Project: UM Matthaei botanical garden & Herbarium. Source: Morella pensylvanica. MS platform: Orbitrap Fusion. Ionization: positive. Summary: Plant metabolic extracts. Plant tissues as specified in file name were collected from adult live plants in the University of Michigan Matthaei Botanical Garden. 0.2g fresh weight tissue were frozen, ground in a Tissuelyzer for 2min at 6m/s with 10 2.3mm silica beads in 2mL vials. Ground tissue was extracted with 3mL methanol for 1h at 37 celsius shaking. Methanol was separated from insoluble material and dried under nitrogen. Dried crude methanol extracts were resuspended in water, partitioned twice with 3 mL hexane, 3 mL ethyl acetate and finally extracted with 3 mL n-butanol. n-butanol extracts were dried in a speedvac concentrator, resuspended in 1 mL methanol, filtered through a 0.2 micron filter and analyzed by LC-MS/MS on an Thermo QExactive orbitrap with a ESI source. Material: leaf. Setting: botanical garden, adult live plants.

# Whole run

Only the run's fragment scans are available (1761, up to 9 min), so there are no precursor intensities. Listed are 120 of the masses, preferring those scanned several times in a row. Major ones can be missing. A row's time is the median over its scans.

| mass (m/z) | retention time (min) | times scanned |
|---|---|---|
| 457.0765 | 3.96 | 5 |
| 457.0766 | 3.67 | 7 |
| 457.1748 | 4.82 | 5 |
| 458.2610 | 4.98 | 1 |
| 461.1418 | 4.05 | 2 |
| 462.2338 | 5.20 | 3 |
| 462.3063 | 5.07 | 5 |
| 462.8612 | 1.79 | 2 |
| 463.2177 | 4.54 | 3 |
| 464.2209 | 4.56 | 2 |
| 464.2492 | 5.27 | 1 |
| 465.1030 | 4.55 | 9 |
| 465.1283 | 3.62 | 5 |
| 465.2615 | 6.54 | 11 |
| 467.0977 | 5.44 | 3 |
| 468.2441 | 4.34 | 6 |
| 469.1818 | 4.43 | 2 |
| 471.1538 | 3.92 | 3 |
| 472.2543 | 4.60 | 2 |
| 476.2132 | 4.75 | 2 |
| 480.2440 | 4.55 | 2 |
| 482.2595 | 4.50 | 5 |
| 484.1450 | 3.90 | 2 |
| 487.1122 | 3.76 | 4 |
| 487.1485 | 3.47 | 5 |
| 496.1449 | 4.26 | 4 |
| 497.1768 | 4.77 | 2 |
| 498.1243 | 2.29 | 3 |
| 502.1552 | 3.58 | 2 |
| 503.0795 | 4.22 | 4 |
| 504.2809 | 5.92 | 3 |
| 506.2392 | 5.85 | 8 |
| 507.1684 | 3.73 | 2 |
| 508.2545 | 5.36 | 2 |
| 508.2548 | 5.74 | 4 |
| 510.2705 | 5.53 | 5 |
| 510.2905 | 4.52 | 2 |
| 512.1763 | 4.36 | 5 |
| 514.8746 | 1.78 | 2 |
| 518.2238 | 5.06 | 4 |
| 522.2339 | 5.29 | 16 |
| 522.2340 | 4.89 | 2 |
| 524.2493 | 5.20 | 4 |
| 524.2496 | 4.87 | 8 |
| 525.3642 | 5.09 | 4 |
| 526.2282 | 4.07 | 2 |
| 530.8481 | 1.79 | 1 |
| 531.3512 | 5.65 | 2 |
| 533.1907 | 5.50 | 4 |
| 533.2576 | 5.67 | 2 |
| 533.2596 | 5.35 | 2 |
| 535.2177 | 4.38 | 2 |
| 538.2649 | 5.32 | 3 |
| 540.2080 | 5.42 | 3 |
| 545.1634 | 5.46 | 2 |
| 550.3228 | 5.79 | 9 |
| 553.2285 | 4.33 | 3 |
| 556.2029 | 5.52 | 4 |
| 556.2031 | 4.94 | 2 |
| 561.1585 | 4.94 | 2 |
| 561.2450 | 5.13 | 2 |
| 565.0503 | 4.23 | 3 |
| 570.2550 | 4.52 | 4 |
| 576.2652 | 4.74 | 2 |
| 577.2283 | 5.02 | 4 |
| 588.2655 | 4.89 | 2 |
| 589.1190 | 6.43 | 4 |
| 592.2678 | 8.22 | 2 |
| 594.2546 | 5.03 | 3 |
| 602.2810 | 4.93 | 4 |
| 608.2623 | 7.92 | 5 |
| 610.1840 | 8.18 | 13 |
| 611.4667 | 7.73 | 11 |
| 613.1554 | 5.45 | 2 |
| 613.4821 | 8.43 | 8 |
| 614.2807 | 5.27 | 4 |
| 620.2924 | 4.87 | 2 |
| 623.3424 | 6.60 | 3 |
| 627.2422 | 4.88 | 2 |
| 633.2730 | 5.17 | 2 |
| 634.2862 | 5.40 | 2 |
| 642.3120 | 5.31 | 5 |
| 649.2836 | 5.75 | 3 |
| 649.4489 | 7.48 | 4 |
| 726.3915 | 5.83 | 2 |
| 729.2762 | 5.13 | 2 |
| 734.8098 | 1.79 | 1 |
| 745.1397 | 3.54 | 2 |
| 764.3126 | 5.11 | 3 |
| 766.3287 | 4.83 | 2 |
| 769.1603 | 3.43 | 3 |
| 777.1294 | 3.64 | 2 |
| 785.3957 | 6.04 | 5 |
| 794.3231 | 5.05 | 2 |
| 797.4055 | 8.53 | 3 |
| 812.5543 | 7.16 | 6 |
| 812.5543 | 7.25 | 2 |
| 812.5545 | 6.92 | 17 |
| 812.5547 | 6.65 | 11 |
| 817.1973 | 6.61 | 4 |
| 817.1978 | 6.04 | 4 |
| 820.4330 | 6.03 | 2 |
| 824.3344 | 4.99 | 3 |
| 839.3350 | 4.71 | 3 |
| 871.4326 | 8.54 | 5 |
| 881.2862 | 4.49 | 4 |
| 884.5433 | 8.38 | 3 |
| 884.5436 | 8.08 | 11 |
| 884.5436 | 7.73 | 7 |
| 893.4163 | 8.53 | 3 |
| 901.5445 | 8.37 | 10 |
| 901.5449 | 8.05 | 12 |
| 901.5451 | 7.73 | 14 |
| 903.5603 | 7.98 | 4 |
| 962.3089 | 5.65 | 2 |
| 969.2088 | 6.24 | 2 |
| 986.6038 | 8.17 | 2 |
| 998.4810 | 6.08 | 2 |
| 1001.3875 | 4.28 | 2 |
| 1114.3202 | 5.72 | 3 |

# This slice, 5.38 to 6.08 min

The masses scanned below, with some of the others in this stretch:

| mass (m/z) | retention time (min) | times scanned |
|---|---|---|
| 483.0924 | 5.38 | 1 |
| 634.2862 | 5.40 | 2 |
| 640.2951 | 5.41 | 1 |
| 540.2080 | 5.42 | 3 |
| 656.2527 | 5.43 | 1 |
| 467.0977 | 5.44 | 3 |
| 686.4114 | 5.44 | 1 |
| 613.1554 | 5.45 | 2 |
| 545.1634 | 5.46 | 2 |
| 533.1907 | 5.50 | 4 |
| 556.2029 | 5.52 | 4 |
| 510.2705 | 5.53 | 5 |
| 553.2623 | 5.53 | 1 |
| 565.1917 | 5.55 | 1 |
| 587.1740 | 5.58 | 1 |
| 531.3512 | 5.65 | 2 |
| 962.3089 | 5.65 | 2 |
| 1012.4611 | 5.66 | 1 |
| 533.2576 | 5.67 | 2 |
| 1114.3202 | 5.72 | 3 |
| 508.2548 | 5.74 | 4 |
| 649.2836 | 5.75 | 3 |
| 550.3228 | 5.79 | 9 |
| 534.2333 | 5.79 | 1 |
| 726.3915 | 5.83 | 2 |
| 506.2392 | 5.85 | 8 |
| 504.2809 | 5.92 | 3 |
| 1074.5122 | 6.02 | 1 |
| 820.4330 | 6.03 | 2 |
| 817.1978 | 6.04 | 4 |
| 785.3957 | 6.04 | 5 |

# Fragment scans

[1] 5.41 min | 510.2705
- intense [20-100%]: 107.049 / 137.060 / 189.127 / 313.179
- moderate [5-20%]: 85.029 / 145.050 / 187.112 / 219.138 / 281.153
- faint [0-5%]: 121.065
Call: Ion C26H40NO9+, likely [M+NH4]+ of C26H36O9; structure open. Confidence 0.98.
Peaks: 85.029 C4H5O2+ | 107.049 C7H7O+ | 121.065 C8H9O+ | 137.060 C8H9O2+ | 145.050 C6H9O4+ | 187.112 C13H15O+ | 189.127 C13H17O+ | 219.138 C14H19O2+ | 313.179 C20H25O3+

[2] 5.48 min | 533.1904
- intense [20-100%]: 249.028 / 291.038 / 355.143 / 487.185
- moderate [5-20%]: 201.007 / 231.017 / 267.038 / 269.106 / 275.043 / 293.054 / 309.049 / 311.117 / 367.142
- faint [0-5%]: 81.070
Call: Tentative composition C25H32NaO11+. What was isolated is the M+2 isotope of that ion.

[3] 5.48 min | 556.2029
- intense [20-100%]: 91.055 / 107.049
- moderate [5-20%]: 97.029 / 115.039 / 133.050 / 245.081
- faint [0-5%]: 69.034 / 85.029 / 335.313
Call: Ion C25H34NO13+, likely [M+NH4]+ of C25H30O13; structure open. Confidence 0.95.
Peaks: 69.034 C4H5O+ | 85.029 C4H5O2+ | 91.055 C7H7+ | 97.029 C5H5O2+ | 107.049 C7H7O+ | 115.039 C5H7O3+ | 133.050 C5H9O4+ | 245.081 C14H13O4+
Possible structures for C25H30O13 [M+NH4]+ (probability): 0.08 O=C(OCc1ccccc1)c1cc(O)ccc1OC1OC(COC2OCC(O)C(O)C2O)C(O)C(O)C1O (in silico) | 0.05 O=C(OCc1ccccc1)c1c(O)cccc1OC1OC(COC2OCC(O)C(O)C2O)C(O)C(O)C1O (in silico) | 0.04 O=C(OCc1ccccc1)c1ccc(OC2OC(COC3OCC(O)C(O)C3O)C(O)C(O)C2O)cc1O | 0.83 other

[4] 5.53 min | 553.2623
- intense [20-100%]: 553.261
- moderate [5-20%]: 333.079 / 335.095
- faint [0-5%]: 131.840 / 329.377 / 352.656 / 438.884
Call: Tentative composition C26H42NaO11+. Confidence 0.83.
Peaks: 333.079 C11H18NaO10+ | 335.095 C11H20NaO10+ | 553.261 precursor

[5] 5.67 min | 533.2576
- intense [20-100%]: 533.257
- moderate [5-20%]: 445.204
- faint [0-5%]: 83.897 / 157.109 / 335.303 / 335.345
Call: Tentative composition C25H41O12+. This scan alone may not settle the call.

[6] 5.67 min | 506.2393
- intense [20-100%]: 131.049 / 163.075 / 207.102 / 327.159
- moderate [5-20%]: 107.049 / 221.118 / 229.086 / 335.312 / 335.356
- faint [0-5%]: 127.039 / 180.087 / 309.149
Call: Tentative composition C26H36NO9+. Confidence 0.81.
Peaks: 107.049 C7H7O+ | 127.039 C6H7O3+ | 131.049 C9H7O+ | 163.075 C10H11O2+ | 180.087 C6H14NO5+ | 207.102 C12H15O3+ | 221.118 C13H17O3+ | 229.086 C14H13O3+ | 309.149 C20H21O3+ | 327.159 C20H23O4+

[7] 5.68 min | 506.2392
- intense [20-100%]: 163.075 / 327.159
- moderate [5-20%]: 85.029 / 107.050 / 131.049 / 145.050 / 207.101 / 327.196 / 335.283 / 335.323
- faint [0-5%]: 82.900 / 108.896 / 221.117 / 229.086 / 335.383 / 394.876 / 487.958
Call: Tentative composition C26H36NO9+. Confidence 0.81.
Peaks: 85.029 C4H5O2+ | 107.050 C7H7O+ | 131.049 C9H7O+ | 145.050 C6H9O4+ | 163.075 C10H11O2+ | 207.101 C12H15O3+ | 221.117 C13H17O3+ | 229.086 C14H13O3+ | 327.159 C20H23O4+ | 327.196 C21H27O3+

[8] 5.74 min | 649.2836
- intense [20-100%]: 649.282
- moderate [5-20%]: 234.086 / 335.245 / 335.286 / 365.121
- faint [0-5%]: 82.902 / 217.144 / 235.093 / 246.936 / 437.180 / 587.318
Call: Ion C31H46NaO13+, likely [M+Na]+ of C31H46O13; structure open. This scan alone may not settle the call. Confidence 0.78.
Peaks: 217.144 C11H21O4+ | 234.086 C11H15NaO4+• | 365.121 C16H22NaO8+ | 649.282 precursor

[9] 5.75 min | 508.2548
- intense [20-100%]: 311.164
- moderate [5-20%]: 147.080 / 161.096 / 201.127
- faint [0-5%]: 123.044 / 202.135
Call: Ion C26H38NO9+, likely [M+NH4]+ of C26H34O9; structure open. Confidence 0.99.
Peaks: 123.044 C7H7O2+ | 147.080 C10H11O+ | 161.096 C11H13O+ | 201.127 C14H17O+ | 311.164 C20H23O3+

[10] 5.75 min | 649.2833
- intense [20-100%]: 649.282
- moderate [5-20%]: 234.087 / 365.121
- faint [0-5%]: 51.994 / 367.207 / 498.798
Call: Ion C31H46NaO13+, likely [M+Na]+ of C31H46O13; structure open. This scan alone may not settle the call. Confidence 0.78.
Peaks: 51.994 C3O+• | 234.087 C11H15NaO4+• | 365.121 C16H22NaO8+ | 649.282 precursor

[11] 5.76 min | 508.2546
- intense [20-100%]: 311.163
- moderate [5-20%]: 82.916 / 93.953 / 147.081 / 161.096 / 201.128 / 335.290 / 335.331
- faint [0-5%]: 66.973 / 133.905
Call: Tentative composition C26H38NO9+. Confidence 0.73.
Peaks: 147.081 C10H11O+ | 161.096 C11H13O+ | 201.128 C14H17O+ | 311.163 C20H23O3+
Possible structures for C26H34O9 [M+NH4]+ (probability): 0.12 CCOC(=O)OC(=O)C1(OC(=O)OCC)CCC2C3CCC4=CC(=O)C=CC4(C)C3C(O)CC21C | 0.88 other

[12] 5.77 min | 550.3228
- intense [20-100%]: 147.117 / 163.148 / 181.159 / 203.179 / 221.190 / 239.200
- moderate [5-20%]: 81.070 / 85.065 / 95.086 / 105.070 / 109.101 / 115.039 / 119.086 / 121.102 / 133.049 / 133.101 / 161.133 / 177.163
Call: Ion C26H48NO11+, likely [M+NH4]+ of C26H44O11; structure open. Confidence 0.96. Likely class: Prenol lipids.
Peaks: 81.070 C6H9+ | 85.065 C5H9O+ | 95.086 C7H11+ | 105.070 C8H9+ | 109.101 C8H13+ | 115.039 C5H7O3+ | 119.086 C9H11+ | 121.102 C9H13+ | 133.049 C5H9O4+ | 133.101 C10H13+ | 147.117 C11H15+ | 161.133 C12H17+ | 163.148 C12H19+ | 177.163 C13H21+ | 181.159 C12H21O+ | 203.179 C15H23+ | 221.190 C15H25O+ | 239.200 C15H27O2+

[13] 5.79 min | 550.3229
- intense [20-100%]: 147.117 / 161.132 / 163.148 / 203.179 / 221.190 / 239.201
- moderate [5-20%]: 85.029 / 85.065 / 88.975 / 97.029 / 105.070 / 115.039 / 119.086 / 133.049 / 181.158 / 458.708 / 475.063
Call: Ion C26H48NO11+, likely [M+NH4]+ of C26H44O11; structure open. Confidence 0.95.
Peaks: 85.029 C4H5O2+ | 85.065 C5H9O+ | 97.029 C5H5O2+ | 105.070 C8H9+ | 115.039 C5H7O3+ | 119.086 C9H11+ | 133.049 C5H9O4+ | 147.117 C11H15+ | 161.132 C12H17+ | 163.148 C12H19+ | 181.158 C12H21O+ | 203.179 C15H23+ | 221.190 C15H25O+ | 239.201 C15H27O2+

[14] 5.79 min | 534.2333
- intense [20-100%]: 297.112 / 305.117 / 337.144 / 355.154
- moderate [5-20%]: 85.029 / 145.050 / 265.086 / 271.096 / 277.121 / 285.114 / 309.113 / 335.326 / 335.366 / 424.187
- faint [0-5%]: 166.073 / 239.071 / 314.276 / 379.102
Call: Tentative composition C27H36NO10+. Confidence 0.70.
Peaks: 85.029 C4H5O2+ | 145.050 C6H9O4+ | 239.071 C15H11O3+ | 265.086 C17H13O3+ | 271.096 C16H15O4+ | 285.114 C17H17O4+ | 297.112 C18H17O4+ | 309.113 C19H17O4+ | 337.144 C21H21O4+ | 355.154 C21H23O5+ | 379.102 C18H19O9+

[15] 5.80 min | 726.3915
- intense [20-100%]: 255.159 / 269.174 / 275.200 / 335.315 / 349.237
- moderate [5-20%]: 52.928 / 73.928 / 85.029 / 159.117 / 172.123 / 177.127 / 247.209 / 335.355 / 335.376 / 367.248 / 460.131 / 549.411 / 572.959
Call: Fragments with one fitting formula: 159.117 C12H15+, 85.029 C4H5O2+.

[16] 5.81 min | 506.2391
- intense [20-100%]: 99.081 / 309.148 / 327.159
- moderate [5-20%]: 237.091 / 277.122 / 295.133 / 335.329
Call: Ion C26H36NO9+, likely [M+NH4]+ of C26H32O9; structure open. Confidence 0.97.
Peaks: 99.081 C6H11O+ | 237.091 C16H13O2+ | 277.122 C19H17O2+ | 295.133 C19H19O3+ | 309.148 C20H21O3+ | 327.159 C20H23O4+

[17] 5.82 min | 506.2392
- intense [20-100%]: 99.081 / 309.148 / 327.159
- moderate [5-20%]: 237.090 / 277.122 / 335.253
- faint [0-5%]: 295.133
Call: Ion C26H36NO9+, likely [M+NH4]+ of C26H32O9; structure open. Confidence 0.96.
Peaks: 99.081 C6H11O+ | 277.122 C19H17O2+ | 295.133 C19H19O3+ | 309.148 C20H21O3+ | 327.159 C20H23O4+

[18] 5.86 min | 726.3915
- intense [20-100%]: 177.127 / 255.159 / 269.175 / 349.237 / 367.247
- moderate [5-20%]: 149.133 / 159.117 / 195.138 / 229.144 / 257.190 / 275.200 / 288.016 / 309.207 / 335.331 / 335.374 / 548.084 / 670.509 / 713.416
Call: Candidate ion formulas, none certain: C33H60NO16+, score 0.45. Fragments with one fitting formula: 159.117 C12H15+, 149.133 C11H17+.

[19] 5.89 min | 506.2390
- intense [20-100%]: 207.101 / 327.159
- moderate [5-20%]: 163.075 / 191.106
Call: Tentative composition C26H36NO9+. Confidence 0.81.
Peaks: 163.075 C10H11O2+ | 191.106 C12H15O2+ | 207.101 C12H15O3+ | 327.159 C20H23O4+

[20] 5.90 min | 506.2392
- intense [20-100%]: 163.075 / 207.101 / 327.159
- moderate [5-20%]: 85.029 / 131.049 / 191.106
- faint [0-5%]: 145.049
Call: Tentative composition C26H36NO9+. Confidence 0.81.
Peaks: 85.029 C4H5O2+ | 131.049 C9H7O+ | 145.049 C6H9O4+ | 163.075 C10H11O2+ | 191.106 C12H15O2+ | 207.101 C12H15O3+ | 327.159 C20H23O4+

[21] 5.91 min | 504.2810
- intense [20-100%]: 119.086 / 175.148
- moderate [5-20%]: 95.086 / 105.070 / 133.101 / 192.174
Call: Ion C24H42NO10+, likely [M+NH4]+ of C24H38O10; structure open. Confidence 0.96.
Peaks: 95.086 C7H11+ | 105.070 C8H9+ | 119.086 C9H11+ | 133.101 C10H13+ | 175.148 C13H19+ | 192.174 C13H22N+

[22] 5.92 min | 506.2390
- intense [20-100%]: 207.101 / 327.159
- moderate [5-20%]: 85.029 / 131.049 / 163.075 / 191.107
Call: Tentative composition C26H36NO9+. Confidence 0.81.
Peaks: 85.029 C4H5O2+ | 131.049 C9H7O+ | 163.075 C10H11O2+ | 191.107 C12H15O2+ | 207.101 C12H15O3+ | 327.159 C20H23O4+

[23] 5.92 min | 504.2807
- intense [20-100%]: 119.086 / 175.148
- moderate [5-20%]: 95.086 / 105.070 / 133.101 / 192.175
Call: Ion C24H42NO10+, likely [M+NH4]+ of C24H38O10; structure open. Confidence 0.96.
Peaks: 95.086 C7H11+ | 105.070 C8H9+ | 119.086 C9H11+ | 133.101 C10H13+ | 175.148 C13H19+ | 192.175 C13H22N+

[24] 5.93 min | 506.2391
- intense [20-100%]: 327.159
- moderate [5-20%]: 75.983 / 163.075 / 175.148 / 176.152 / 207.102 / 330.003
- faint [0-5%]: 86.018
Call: Tentative composition C26H36NO9+. Confidence 0.81.
Peaks: 163.075 C10H11O2+ | 175.148 C13H19+ | 207.102 C12H15O3+ | 327.159 C20H23O4+

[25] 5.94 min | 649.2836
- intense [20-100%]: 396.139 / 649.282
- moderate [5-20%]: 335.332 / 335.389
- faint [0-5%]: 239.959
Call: Tentative composition C31H46NaO13+. This scan alone may not settle the call. Confidence 0.86.
Peaks: 335.332 C23H43O+ | 396.139 C17H25NaO9+• | 649.282 precursor
Possible structures for C31H46O13 [M+Na]+ (probability): 0.34 CC1CCC2(C)C(C(=O)OC3OC(COC4OCC(O)(CO)C4O)C(O)C(O)C3O)=CCCC2C1(C)CCC1=CC(=O)OC1 | 0.66 other

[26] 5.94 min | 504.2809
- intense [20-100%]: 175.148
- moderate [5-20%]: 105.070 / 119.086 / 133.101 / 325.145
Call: Ion C24H42NO10+, likely [M+NH4]+ of C24H38O10; structure open. Confidence 0.93.
Peaks: 105.070 C8H9+ | 119.086 C9H11+ | 133.101 C10H13+ | 175.148 C13H19+

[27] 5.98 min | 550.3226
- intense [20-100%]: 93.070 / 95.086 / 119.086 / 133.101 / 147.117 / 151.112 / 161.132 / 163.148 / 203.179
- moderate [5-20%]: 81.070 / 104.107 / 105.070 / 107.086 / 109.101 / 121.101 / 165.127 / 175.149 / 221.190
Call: Composition C26H48NO11+; not identified further. Confidence 1.00. Likely class: Prenol lipids.
Peaks: 81.070 C6H9+ | 93.070 C7H9+ | 95.086 C7H11+ | 105.070 C8H9+ | 107.086 C8H11+ | 109.101 C8H13+ | 119.086 C9H11+ | 121.101 C9H13+ | 133.101 C10H13+ | 147.117 C11H15+ | 151.112 C10H15O+ | 161.132 C12H17+ | 163.148 C12H19+ | 165.127 C11H17O+ | 175.149 C13H19+ | 203.179 C15H23+ | 221.190 C15H25O+

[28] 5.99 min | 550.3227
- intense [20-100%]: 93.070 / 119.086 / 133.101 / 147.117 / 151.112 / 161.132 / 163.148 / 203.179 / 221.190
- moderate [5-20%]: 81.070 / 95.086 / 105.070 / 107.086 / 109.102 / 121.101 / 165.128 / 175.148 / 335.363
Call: Ion C26H48NO11+, likely [M+NH4]+ of C26H44O11; structure open. Confidence 0.98. Likely class: Prenol lipids.
Peaks: 81.070 C6H9+ | 93.070 C7H9+ | 95.086 C7H11+ | 105.070 C8H9+ | 107.086 C8H11+ | 109.102 C8H13+ | 119.086 C9H11+ | 121.101 C9H13+ | 133.101 C10H13+ | 147.117 C11H15+ | 151.112 C10H15O+ | 161.132 C12H17+ | 163.148 C12H19+ | 165.128 C11H17O+ | 175.148 C13H19+ | 203.179 C15H23+ | 221.190 C15H25O+

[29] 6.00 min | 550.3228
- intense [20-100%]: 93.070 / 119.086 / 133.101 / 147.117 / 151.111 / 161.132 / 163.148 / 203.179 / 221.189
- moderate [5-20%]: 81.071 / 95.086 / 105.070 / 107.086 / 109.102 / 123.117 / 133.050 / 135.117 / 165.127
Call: Ion C26H48NO11+, likely [M+NH4]+ of C26H44O11; structure open. Confidence 0.98.
Peaks: 81.071 C6H9+ | 93.070 C7H9+ | 95.086 C7H11+ | 105.070 C8H9+ | 107.086 C8H11+ | 109.102 C8H13+ | 119.086 C9H11+ | 123.117 C9H15+ | 133.050 C5H9O4+ | 133.101 C10H13+ | 135.117 C10H15+ | 147.117 C11H15+ | 151.111 C10H15O+ | 161.132 C12H17+ | 163.148 C12H19+ | 165.127 C11H17O+ | 203.179 C15H23+ | 221.189 C15H25O+

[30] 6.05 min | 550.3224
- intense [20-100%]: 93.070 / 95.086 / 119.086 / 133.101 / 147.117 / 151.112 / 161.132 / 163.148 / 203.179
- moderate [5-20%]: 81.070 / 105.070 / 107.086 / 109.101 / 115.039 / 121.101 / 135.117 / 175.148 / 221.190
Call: Ion C26H48NO11+, likely [M+NH4]+ of C26H44O11; structure open. Confidence 0.98. Likely class: Prenol lipids.
Peaks: 81.070 C6H9+ | 93.070 C7H9+ | 95.086 C7H11+ | 105.070 C8H9+ | 107.086 C8H11+ | 109.101 C8H13+ | 115.039 C5H7O3+ | 119.086 C9H11+ | 121.101 C9H13+ | 133.101 C10H13+ | 135.117 C10H15+ | 147.117 C11H15+ | 151.112 C10H15O+ | 161.132 C12H17+ | 163.148 C12H19+ | 175.148 C13H19+ | 203.179 C15H23+ | 221.190 C15H25O+

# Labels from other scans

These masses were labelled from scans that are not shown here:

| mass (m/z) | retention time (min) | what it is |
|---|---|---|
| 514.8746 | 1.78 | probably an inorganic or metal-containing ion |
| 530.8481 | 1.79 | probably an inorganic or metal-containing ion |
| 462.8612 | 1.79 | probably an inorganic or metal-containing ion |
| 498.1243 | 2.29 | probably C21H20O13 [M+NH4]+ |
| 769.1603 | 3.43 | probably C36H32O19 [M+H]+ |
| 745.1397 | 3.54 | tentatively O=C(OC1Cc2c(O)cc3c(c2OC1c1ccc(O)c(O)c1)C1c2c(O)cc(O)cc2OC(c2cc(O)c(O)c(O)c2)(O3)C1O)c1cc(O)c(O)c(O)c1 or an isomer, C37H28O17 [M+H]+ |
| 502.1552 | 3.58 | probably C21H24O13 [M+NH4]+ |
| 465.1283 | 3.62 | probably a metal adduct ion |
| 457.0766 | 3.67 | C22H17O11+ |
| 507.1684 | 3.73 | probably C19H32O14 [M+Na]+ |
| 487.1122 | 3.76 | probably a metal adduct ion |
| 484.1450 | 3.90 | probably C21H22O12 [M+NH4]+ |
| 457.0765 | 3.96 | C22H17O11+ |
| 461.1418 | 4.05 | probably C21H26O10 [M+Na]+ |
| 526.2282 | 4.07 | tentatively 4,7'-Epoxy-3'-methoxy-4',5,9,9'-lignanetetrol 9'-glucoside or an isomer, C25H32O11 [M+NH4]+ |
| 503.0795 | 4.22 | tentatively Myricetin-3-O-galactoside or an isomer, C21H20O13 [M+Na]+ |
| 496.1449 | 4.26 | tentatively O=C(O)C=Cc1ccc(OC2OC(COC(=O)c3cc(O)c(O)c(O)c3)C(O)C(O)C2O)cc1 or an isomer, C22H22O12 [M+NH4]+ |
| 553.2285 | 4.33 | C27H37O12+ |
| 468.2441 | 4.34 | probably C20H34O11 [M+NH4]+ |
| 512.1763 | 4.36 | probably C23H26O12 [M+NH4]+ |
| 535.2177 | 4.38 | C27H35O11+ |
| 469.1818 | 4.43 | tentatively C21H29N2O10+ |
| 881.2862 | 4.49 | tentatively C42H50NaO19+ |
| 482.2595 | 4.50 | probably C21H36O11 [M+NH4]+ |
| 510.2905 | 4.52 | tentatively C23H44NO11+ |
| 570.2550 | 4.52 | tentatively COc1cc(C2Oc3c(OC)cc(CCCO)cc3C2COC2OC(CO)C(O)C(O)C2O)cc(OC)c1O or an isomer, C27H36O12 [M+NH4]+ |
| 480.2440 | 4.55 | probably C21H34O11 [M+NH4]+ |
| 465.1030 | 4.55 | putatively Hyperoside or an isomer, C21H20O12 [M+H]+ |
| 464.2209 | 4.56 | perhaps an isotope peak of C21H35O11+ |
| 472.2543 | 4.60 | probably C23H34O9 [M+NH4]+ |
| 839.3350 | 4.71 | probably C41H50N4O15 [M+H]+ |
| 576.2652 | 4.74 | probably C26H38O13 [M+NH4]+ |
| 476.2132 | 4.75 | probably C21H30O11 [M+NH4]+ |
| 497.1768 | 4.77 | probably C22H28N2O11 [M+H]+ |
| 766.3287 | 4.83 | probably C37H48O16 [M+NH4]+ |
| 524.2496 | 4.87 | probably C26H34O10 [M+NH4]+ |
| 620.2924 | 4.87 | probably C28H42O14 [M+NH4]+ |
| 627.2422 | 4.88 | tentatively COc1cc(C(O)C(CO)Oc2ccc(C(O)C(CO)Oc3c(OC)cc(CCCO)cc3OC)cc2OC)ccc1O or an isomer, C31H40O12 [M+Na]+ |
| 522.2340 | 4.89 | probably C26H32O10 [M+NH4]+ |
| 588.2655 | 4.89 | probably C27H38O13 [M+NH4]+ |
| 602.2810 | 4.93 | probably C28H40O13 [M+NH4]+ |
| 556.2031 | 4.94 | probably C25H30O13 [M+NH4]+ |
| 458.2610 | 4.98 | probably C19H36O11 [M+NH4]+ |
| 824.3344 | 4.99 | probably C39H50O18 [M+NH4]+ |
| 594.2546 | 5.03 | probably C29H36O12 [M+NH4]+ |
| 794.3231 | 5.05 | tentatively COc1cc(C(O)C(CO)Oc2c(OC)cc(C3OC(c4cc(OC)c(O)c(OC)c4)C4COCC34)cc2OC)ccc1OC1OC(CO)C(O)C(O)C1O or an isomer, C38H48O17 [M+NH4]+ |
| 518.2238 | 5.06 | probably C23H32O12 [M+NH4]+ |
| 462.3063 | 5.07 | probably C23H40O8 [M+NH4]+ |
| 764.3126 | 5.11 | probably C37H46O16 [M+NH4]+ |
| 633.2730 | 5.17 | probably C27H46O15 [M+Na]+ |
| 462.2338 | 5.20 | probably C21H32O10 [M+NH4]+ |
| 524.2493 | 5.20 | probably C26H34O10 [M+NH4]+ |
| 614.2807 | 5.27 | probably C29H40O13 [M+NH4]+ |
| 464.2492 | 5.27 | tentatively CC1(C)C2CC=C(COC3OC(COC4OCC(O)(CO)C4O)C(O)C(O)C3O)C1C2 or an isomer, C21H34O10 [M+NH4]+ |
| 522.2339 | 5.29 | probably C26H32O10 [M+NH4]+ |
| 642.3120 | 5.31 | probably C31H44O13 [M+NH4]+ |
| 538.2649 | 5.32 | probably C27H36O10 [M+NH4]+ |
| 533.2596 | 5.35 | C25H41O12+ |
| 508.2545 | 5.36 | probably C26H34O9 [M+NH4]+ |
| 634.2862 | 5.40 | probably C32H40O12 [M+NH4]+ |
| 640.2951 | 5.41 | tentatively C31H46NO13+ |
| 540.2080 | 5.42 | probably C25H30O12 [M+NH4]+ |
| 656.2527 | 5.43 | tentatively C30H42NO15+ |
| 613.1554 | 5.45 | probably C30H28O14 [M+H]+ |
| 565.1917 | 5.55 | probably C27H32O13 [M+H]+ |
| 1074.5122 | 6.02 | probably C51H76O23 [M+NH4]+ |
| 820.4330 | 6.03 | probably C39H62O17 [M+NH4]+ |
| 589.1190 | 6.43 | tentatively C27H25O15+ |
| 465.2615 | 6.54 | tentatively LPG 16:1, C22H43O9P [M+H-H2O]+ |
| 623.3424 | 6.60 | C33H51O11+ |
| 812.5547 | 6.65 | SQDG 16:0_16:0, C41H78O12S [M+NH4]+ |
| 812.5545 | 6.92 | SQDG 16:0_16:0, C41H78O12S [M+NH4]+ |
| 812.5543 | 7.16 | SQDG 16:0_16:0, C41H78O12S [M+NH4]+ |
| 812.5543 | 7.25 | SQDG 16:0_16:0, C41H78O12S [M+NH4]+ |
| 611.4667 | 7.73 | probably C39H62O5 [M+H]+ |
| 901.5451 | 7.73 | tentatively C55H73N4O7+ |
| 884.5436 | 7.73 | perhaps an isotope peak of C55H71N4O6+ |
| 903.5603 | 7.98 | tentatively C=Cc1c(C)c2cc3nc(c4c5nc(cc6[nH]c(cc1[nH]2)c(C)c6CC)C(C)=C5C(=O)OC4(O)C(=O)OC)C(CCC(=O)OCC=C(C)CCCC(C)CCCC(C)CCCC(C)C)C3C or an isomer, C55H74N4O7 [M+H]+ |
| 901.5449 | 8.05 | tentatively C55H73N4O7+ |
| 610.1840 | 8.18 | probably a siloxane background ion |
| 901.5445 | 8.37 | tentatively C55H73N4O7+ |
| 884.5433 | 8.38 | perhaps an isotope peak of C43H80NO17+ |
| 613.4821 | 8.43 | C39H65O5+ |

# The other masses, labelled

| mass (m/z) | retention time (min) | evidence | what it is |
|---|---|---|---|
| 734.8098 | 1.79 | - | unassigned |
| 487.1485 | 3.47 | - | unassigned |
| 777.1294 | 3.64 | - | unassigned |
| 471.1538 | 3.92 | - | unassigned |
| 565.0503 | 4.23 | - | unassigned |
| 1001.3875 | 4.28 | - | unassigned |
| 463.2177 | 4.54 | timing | probably [M+H]+ of the molecule that gives 480.2440 (C21H34O11) |
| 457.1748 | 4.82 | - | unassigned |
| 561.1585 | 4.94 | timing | probably [M+Na]+ of the molecule that gives 556.2031 (C25H30O13) |
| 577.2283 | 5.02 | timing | probably [M+H]+ of the molecule that gives 594.2546 (C29H36O12) |
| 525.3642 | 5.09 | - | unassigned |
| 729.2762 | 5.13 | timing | probably [M+H-H2O]+ of the molecule that gives 764.3126 (C37H46O16) |
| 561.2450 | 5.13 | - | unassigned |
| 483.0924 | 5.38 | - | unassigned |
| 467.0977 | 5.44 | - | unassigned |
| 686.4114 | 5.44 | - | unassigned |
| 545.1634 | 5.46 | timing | probably [M+Na]+ of the molecule that gives 540.2080 (C25H30O12) |
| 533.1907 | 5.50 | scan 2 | perhaps an isotope peak of C25H32NaO11+ |
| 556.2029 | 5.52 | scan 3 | probably C25H30O13 [M+NH4]+ |
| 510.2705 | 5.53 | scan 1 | probably C26H36O9 [M+NH4]+ |
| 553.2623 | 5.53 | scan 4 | tentatively C26H42NaO11+ |
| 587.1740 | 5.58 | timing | probably [M+Na]+ of the molecule that gives 565.1917 (C27H32O13) |
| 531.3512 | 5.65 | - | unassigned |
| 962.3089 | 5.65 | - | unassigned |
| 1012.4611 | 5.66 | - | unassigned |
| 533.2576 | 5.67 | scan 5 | tentatively C25H41O12+ |
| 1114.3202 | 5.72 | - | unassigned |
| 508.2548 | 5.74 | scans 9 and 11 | probably C26H34O9 [M+NH4]+ |
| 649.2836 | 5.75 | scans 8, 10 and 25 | probably C31H46O13 [M+Na]+ |
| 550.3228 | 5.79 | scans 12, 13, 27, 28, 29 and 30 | probably C26H44O11 [M+NH4]+ |
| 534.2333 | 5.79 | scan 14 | tentatively C27H36NO10+ |
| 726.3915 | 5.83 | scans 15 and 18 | unassigned |
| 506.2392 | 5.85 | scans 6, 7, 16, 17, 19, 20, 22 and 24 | probably C26H32O9 [M+NH4]+ |
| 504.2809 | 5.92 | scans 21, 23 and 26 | probably C24H38O10 [M+NH4]+ |
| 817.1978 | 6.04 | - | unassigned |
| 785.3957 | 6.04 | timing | probably [M+H-H2O]+ of the molecule that gives 820.4330 (C39H62O17) |
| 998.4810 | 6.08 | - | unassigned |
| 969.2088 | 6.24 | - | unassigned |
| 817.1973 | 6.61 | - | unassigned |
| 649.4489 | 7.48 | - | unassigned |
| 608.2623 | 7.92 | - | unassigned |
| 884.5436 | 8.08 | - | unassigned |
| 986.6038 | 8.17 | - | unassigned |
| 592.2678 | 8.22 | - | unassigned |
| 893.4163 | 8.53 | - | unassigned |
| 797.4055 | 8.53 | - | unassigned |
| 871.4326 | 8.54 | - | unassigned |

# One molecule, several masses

- At 4.55 min, 2 masses probably come from one molecule, C21H34O11: 480.2440 [M+NH4]+ and 463.2177 [M+H]+.
- At 4.94 min, 2 masses probably come from one molecule, C25H30O13: 556.2031 [M+NH4]+ and 561.1585 [M+Na]+.
- At 5.03 min, 2 masses probably come from one molecule, C29H36O12: 594.2546 [M+NH4]+ and 577.2283 [M+H]+.
- At 5.11 min, 2 masses probably come from one molecule, C37H46O16: 764.3126 [M+NH4]+ and 729.2762 [M+H-H2O]+.
- At 5.42 min, 2 masses probably come from one molecule, C25H30O12: 540.2080 [M+NH4]+ and 545.1634 [M+Na]+.
- At 5.55 min, 2 masses probably come from one molecule, C27H32O13: 565.1917 [M+H]+ and 587.1740 [M+Na]+.
- At 6.03 min, 2 masses probably come from one molecule, C39H62O17: 820.4330 [M+NH4]+ and 785.3957 [M+H-H2O]+.